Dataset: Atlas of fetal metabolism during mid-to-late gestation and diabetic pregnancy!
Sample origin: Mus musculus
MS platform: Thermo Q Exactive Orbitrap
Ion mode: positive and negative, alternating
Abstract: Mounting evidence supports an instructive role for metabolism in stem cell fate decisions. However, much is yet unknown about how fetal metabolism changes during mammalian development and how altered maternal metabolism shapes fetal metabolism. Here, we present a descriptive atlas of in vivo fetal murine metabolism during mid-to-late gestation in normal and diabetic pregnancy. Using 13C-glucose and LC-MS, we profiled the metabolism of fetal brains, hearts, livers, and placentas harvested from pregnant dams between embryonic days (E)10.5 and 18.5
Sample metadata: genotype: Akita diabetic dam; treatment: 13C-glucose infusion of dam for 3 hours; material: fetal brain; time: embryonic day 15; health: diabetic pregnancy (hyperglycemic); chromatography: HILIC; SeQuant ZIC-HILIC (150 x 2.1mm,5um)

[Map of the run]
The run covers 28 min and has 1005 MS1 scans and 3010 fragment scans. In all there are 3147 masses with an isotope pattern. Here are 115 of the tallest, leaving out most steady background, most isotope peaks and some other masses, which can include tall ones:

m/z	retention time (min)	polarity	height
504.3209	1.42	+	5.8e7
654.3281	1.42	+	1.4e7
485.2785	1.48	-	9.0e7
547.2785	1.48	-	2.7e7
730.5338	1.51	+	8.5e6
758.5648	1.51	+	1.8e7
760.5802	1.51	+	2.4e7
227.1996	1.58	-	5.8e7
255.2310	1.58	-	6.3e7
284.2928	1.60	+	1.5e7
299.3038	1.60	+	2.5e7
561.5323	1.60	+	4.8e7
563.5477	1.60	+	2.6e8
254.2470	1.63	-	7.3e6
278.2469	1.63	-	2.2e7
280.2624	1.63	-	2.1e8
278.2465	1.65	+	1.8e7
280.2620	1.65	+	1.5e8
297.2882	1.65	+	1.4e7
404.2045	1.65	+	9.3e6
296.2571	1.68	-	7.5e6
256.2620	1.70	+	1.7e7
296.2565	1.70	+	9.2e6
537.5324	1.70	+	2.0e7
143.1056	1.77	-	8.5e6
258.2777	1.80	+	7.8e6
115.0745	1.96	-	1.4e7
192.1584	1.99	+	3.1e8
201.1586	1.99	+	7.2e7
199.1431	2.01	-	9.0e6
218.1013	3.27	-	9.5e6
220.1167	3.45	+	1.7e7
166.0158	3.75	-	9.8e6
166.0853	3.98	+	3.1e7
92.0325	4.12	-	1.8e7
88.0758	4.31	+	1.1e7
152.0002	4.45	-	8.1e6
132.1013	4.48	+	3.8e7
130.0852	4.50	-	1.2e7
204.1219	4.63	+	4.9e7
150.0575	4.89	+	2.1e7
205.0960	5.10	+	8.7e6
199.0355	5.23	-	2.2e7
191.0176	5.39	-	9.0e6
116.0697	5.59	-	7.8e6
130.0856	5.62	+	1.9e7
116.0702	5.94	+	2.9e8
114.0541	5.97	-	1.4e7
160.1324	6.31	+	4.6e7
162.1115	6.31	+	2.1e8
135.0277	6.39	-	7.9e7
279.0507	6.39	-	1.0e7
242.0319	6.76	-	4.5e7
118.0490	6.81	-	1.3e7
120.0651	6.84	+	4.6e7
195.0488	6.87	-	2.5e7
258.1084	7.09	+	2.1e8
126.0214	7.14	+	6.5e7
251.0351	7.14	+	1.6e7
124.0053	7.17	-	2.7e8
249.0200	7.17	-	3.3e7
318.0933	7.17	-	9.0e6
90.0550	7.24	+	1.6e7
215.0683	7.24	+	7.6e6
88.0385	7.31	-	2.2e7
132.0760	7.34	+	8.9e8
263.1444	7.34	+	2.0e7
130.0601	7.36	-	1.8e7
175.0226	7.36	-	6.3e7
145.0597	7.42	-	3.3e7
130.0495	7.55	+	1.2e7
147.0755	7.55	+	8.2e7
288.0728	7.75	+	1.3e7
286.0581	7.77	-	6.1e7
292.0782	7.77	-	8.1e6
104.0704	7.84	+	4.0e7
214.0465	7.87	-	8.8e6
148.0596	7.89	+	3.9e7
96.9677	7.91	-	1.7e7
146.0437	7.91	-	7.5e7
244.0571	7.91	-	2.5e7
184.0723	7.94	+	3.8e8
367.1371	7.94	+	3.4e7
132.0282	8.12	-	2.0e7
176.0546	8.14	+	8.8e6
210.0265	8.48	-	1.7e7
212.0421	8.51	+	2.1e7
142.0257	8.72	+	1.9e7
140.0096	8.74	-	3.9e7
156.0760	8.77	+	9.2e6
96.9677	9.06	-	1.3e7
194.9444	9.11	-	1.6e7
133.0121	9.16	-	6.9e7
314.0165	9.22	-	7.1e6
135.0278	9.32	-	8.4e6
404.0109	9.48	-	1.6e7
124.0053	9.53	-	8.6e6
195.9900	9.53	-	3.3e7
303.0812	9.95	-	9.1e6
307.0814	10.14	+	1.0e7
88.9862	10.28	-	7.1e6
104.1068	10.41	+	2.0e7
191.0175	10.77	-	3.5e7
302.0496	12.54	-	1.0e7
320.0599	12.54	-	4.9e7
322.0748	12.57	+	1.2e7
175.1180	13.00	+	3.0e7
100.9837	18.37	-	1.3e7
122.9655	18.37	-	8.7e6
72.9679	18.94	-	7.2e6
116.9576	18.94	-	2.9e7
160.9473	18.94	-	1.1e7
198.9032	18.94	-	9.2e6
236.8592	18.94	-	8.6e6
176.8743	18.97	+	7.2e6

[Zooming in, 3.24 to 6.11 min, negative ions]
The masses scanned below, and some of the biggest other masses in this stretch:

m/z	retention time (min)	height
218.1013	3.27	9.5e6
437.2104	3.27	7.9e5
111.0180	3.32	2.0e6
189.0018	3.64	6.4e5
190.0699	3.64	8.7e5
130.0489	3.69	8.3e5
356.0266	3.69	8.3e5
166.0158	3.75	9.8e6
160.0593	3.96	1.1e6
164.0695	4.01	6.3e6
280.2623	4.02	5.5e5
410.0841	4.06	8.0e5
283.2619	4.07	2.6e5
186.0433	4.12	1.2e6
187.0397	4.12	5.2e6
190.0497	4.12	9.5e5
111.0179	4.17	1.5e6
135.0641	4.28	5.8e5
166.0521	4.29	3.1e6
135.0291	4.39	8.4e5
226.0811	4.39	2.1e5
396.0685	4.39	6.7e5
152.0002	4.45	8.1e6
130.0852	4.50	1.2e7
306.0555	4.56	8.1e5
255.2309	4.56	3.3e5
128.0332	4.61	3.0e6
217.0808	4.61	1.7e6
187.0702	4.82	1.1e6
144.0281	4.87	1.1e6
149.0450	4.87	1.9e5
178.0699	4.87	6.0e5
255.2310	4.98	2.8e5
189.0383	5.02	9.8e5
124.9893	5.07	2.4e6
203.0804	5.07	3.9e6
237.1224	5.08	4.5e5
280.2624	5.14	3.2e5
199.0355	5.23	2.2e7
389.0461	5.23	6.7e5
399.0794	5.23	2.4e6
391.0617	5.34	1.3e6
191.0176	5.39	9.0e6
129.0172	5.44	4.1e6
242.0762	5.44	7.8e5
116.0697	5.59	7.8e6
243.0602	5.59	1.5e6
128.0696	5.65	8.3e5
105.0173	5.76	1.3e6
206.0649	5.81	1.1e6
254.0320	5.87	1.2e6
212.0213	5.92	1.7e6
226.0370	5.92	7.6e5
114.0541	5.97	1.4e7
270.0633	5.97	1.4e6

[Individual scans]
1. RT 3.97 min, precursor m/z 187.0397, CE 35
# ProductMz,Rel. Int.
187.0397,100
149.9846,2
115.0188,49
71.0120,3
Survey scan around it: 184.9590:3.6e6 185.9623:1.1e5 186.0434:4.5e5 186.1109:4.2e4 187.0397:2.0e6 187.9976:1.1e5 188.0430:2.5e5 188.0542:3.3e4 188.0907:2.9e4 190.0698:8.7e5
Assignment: Formula candidates: C11H7O3-, score 0.20.

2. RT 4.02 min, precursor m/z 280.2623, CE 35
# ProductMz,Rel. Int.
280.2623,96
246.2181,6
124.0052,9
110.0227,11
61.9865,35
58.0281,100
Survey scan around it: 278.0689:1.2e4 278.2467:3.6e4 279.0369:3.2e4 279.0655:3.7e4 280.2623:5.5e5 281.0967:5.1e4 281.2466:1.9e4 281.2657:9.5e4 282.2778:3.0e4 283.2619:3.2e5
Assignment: Best ion formula, uncertain: C18H34NO-. This scan alone may not settle the call. Much of the strong signal is not assigned to this ion.

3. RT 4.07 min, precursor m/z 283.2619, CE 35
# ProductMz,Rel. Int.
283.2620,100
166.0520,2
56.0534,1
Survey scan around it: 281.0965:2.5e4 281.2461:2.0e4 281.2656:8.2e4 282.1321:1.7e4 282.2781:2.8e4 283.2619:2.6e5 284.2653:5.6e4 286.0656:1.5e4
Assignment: The ion is C18H35O2-. This scan alone may not settle the call.

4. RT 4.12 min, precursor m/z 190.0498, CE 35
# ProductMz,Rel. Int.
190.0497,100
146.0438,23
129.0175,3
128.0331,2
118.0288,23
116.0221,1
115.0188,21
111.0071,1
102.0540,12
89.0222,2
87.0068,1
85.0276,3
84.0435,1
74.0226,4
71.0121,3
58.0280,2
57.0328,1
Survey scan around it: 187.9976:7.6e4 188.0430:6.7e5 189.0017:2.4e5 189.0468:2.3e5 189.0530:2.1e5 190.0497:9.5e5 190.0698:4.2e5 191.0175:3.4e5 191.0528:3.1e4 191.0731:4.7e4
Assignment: C10H8NO3-; most likely C10H9NO3 as [M-H]-. No structure assigned.

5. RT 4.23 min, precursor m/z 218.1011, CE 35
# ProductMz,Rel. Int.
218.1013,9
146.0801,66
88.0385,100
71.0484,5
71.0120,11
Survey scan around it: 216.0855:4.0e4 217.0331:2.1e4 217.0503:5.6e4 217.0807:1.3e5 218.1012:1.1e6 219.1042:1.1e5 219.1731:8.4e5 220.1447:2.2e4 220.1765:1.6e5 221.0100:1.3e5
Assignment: [M-H]- of C9H17NO5: pantothenic acid, CC(C)(CO)C(O)C(=O)NCCC(=O)O.

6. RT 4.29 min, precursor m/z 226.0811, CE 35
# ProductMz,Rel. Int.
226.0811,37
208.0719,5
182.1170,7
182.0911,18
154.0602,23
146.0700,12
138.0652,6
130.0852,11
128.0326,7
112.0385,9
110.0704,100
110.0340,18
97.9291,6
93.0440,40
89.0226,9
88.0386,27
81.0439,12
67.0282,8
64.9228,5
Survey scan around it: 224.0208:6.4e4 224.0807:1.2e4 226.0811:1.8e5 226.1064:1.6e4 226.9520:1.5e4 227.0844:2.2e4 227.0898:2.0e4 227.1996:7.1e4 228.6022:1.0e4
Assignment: C9H12N3O4-; most likely C9H13N3O4 as [M-H]-. No structure assigned.

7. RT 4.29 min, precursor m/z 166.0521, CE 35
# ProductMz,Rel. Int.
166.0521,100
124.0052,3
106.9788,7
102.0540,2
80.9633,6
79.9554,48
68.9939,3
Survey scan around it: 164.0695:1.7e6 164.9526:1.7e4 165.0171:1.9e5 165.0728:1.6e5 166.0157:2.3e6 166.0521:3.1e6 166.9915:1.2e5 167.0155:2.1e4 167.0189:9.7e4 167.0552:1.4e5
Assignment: Likely inorganic or metal-containing ion. This scan alone may not settle the call.

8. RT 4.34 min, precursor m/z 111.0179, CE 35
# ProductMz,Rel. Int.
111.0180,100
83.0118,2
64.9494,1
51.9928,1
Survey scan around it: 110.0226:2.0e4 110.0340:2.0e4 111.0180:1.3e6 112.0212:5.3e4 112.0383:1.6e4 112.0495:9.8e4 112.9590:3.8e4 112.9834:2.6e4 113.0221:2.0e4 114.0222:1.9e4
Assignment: Likely inorganic or metal-containing ion. This scan alone may not settle the call.

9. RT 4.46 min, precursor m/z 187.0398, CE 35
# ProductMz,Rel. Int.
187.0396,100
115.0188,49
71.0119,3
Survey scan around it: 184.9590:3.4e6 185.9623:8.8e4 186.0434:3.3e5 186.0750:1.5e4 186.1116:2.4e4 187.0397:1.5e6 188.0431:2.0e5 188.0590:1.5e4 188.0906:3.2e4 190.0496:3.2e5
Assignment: Formula candidates: C11H7O3-, score 0.32.

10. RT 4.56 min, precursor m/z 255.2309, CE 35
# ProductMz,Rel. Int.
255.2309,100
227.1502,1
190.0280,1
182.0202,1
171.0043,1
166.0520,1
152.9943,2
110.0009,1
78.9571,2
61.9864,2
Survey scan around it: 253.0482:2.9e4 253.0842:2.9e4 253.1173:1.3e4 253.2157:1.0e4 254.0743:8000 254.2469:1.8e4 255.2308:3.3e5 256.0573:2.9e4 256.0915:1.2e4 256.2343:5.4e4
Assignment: Best ion formula, uncertain: C16H31O2-.

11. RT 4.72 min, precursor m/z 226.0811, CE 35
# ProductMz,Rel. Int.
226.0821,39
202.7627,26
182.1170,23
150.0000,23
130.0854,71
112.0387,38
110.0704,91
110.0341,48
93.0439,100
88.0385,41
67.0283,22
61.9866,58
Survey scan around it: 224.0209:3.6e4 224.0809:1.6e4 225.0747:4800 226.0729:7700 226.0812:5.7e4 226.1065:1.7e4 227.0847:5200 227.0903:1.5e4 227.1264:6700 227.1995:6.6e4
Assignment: Best ion formula, uncertain: C9H12N3O4-. This scan alone may not settle the call.

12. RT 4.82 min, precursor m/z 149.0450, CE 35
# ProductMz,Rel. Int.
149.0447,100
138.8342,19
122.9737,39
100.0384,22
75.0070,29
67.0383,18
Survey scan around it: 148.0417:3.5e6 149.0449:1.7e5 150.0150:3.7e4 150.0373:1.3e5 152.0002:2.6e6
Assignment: Best ion formula, uncertain: C5H9O5-.

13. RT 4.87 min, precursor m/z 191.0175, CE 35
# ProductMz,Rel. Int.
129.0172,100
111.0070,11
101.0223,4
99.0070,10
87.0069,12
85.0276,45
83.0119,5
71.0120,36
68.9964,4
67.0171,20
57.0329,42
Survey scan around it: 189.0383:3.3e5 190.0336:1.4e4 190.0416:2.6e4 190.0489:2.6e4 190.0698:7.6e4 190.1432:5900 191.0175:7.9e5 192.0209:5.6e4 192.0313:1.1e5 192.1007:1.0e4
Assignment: The ion is C6H7O7-. Much of the strong signal is not assigned to this ion.

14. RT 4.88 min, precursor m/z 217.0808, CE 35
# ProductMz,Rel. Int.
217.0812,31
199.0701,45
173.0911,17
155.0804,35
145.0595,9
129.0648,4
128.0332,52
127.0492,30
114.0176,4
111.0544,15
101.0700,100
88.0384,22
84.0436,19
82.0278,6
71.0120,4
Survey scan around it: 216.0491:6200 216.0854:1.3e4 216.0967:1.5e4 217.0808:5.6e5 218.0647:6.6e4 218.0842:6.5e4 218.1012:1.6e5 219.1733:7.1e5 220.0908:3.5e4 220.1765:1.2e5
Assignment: Neutral losses: H2O to 199.0701, CO2 to 173.0911, C5H7NO3 to 88.0384.

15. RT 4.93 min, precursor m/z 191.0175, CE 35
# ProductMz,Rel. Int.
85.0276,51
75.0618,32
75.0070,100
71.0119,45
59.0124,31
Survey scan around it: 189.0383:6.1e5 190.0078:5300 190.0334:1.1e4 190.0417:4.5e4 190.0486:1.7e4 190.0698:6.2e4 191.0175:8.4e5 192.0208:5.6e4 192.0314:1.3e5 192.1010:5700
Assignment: The ion is C6H7O7-. This scan alone may not settle the call. Much of the strong signal is not assigned to this ion.

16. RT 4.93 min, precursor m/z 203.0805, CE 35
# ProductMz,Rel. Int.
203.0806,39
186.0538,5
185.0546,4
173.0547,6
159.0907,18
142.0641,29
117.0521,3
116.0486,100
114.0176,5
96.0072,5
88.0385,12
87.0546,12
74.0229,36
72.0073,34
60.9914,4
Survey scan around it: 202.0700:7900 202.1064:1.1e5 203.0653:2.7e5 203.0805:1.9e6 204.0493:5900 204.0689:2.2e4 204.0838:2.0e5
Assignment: Best ion formula, uncertain: C11H11N2O2-. The call may need more than this one scan. Much of the strong signal is not assigned to this ion.

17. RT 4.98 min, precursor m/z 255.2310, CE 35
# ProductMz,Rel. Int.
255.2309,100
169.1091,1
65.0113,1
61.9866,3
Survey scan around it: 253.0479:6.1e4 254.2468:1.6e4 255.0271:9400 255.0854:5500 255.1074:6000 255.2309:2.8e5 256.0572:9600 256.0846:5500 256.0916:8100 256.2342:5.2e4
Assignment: Best ion formula, uncertain: C16H31O2-.

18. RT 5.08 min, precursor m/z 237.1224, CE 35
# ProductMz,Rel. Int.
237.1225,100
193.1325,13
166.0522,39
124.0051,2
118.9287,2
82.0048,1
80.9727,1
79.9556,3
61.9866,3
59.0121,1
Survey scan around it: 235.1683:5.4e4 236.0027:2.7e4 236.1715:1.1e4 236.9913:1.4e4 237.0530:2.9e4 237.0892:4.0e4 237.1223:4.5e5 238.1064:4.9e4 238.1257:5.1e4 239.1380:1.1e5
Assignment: Best ion formula, uncertain: C12H17N2O3-. This scan alone may not settle the call.

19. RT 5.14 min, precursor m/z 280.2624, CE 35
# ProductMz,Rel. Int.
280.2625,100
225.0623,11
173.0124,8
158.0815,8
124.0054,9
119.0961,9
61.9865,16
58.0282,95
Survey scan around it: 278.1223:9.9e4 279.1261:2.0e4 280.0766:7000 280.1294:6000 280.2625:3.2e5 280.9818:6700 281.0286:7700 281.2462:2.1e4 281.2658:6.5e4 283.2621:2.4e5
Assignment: Best ion formula, uncertain: C18H34NO-. Much of the strong signal is not assigned to this ion.

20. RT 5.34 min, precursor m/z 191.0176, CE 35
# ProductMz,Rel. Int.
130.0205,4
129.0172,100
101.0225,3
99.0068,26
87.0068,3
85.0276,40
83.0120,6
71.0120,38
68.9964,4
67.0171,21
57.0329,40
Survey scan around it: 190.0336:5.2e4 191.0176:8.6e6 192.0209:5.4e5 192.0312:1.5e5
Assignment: The ion is C6H7O7-. Much of the strong signal is not assigned to this ion.

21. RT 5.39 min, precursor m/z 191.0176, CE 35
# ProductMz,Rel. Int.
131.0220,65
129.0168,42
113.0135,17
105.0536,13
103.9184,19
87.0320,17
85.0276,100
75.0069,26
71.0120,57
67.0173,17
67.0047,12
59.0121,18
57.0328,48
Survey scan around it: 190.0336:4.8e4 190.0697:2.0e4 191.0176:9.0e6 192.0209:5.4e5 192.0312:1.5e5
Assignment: Best ion formula, uncertain: C6H7O7-. This scan alone may not settle the call. Much of the strong signal is not assigned to this ion.

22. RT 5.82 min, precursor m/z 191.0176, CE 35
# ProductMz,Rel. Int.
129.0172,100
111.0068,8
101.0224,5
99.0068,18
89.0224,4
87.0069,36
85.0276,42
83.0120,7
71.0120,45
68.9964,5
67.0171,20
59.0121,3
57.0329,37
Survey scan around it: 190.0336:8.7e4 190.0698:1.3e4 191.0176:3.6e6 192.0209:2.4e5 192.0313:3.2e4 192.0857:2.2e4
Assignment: The ion is C6H7O7-. Much of the strong signal is not assigned to this ion.

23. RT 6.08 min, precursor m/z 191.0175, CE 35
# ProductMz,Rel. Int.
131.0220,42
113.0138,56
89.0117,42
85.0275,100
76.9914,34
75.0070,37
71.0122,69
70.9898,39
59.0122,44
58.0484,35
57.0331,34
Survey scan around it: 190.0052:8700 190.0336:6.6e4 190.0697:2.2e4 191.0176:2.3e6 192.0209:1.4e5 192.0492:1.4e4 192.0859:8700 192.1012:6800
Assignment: Best ion formula, uncertain: C6H7O7-. This scan alone may not settle the call. Much of the strong signal is not assigned to this ion.

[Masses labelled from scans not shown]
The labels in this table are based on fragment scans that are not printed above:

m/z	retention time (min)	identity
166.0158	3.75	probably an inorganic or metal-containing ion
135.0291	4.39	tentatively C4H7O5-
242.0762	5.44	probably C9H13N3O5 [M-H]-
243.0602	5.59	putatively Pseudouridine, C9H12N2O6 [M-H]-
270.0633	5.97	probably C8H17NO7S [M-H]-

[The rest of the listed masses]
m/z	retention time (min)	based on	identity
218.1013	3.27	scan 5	likely pantothenic acid, C9H17NO5 [M-H]-
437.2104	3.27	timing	probably [2M-H]- of the molecule that gives 218.1013 (likely pantothenic acid)
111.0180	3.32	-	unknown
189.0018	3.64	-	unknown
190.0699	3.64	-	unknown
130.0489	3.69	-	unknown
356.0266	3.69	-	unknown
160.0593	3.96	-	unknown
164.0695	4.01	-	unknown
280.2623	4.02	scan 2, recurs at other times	tentatively C18H34NO- (the spectrum may be mixed) (perhaps background, or a peak's tail)
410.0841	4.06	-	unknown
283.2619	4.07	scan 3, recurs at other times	probably C18H35O2- (perhaps background, or a peak's tail)
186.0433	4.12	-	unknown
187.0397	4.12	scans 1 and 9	unknown
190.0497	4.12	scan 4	probably C10H9NO3 [M-H]-
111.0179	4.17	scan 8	probably an inorganic or metal-containing ion
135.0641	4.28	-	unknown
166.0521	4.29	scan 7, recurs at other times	probably an inorganic or metal-containing ion (perhaps background, or a peak's tail)
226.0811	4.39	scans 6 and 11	probably C9H13N3O4 [M-H]-
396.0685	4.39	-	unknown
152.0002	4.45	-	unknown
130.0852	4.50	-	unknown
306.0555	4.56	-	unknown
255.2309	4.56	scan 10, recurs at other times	tentatively C16H31O2- (perhaps background, or a peak's tail)
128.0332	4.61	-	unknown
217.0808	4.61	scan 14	unknown
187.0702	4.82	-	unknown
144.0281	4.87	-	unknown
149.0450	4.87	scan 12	tentatively C5H9O5-
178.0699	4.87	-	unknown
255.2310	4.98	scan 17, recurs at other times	tentatively C16H31O2- (perhaps background, or a peak's tail)
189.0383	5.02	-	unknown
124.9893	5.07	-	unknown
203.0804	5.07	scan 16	tentatively C11H11N2O2- (the spectrum may be mixed)
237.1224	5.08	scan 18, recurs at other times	tentatively C12H17N2O3- (perhaps background, or a peak's tail)
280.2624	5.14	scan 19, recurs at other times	tentatively C18H34NO- (the spectrum may be mixed) (perhaps background, or a peak's tail)
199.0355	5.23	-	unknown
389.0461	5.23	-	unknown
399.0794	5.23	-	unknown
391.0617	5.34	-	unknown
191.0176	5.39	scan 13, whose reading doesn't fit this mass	unknown
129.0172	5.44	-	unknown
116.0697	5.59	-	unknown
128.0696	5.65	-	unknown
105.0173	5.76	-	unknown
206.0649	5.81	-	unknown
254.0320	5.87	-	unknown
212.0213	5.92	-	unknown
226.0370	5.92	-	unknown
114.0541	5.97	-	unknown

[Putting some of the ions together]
- At 3.27 min, 2 masses probably come from one molecule, likely pantothenic acid (C9H17NO5): 218.1013 [M-H]- and 437.2104 [2M-H]-.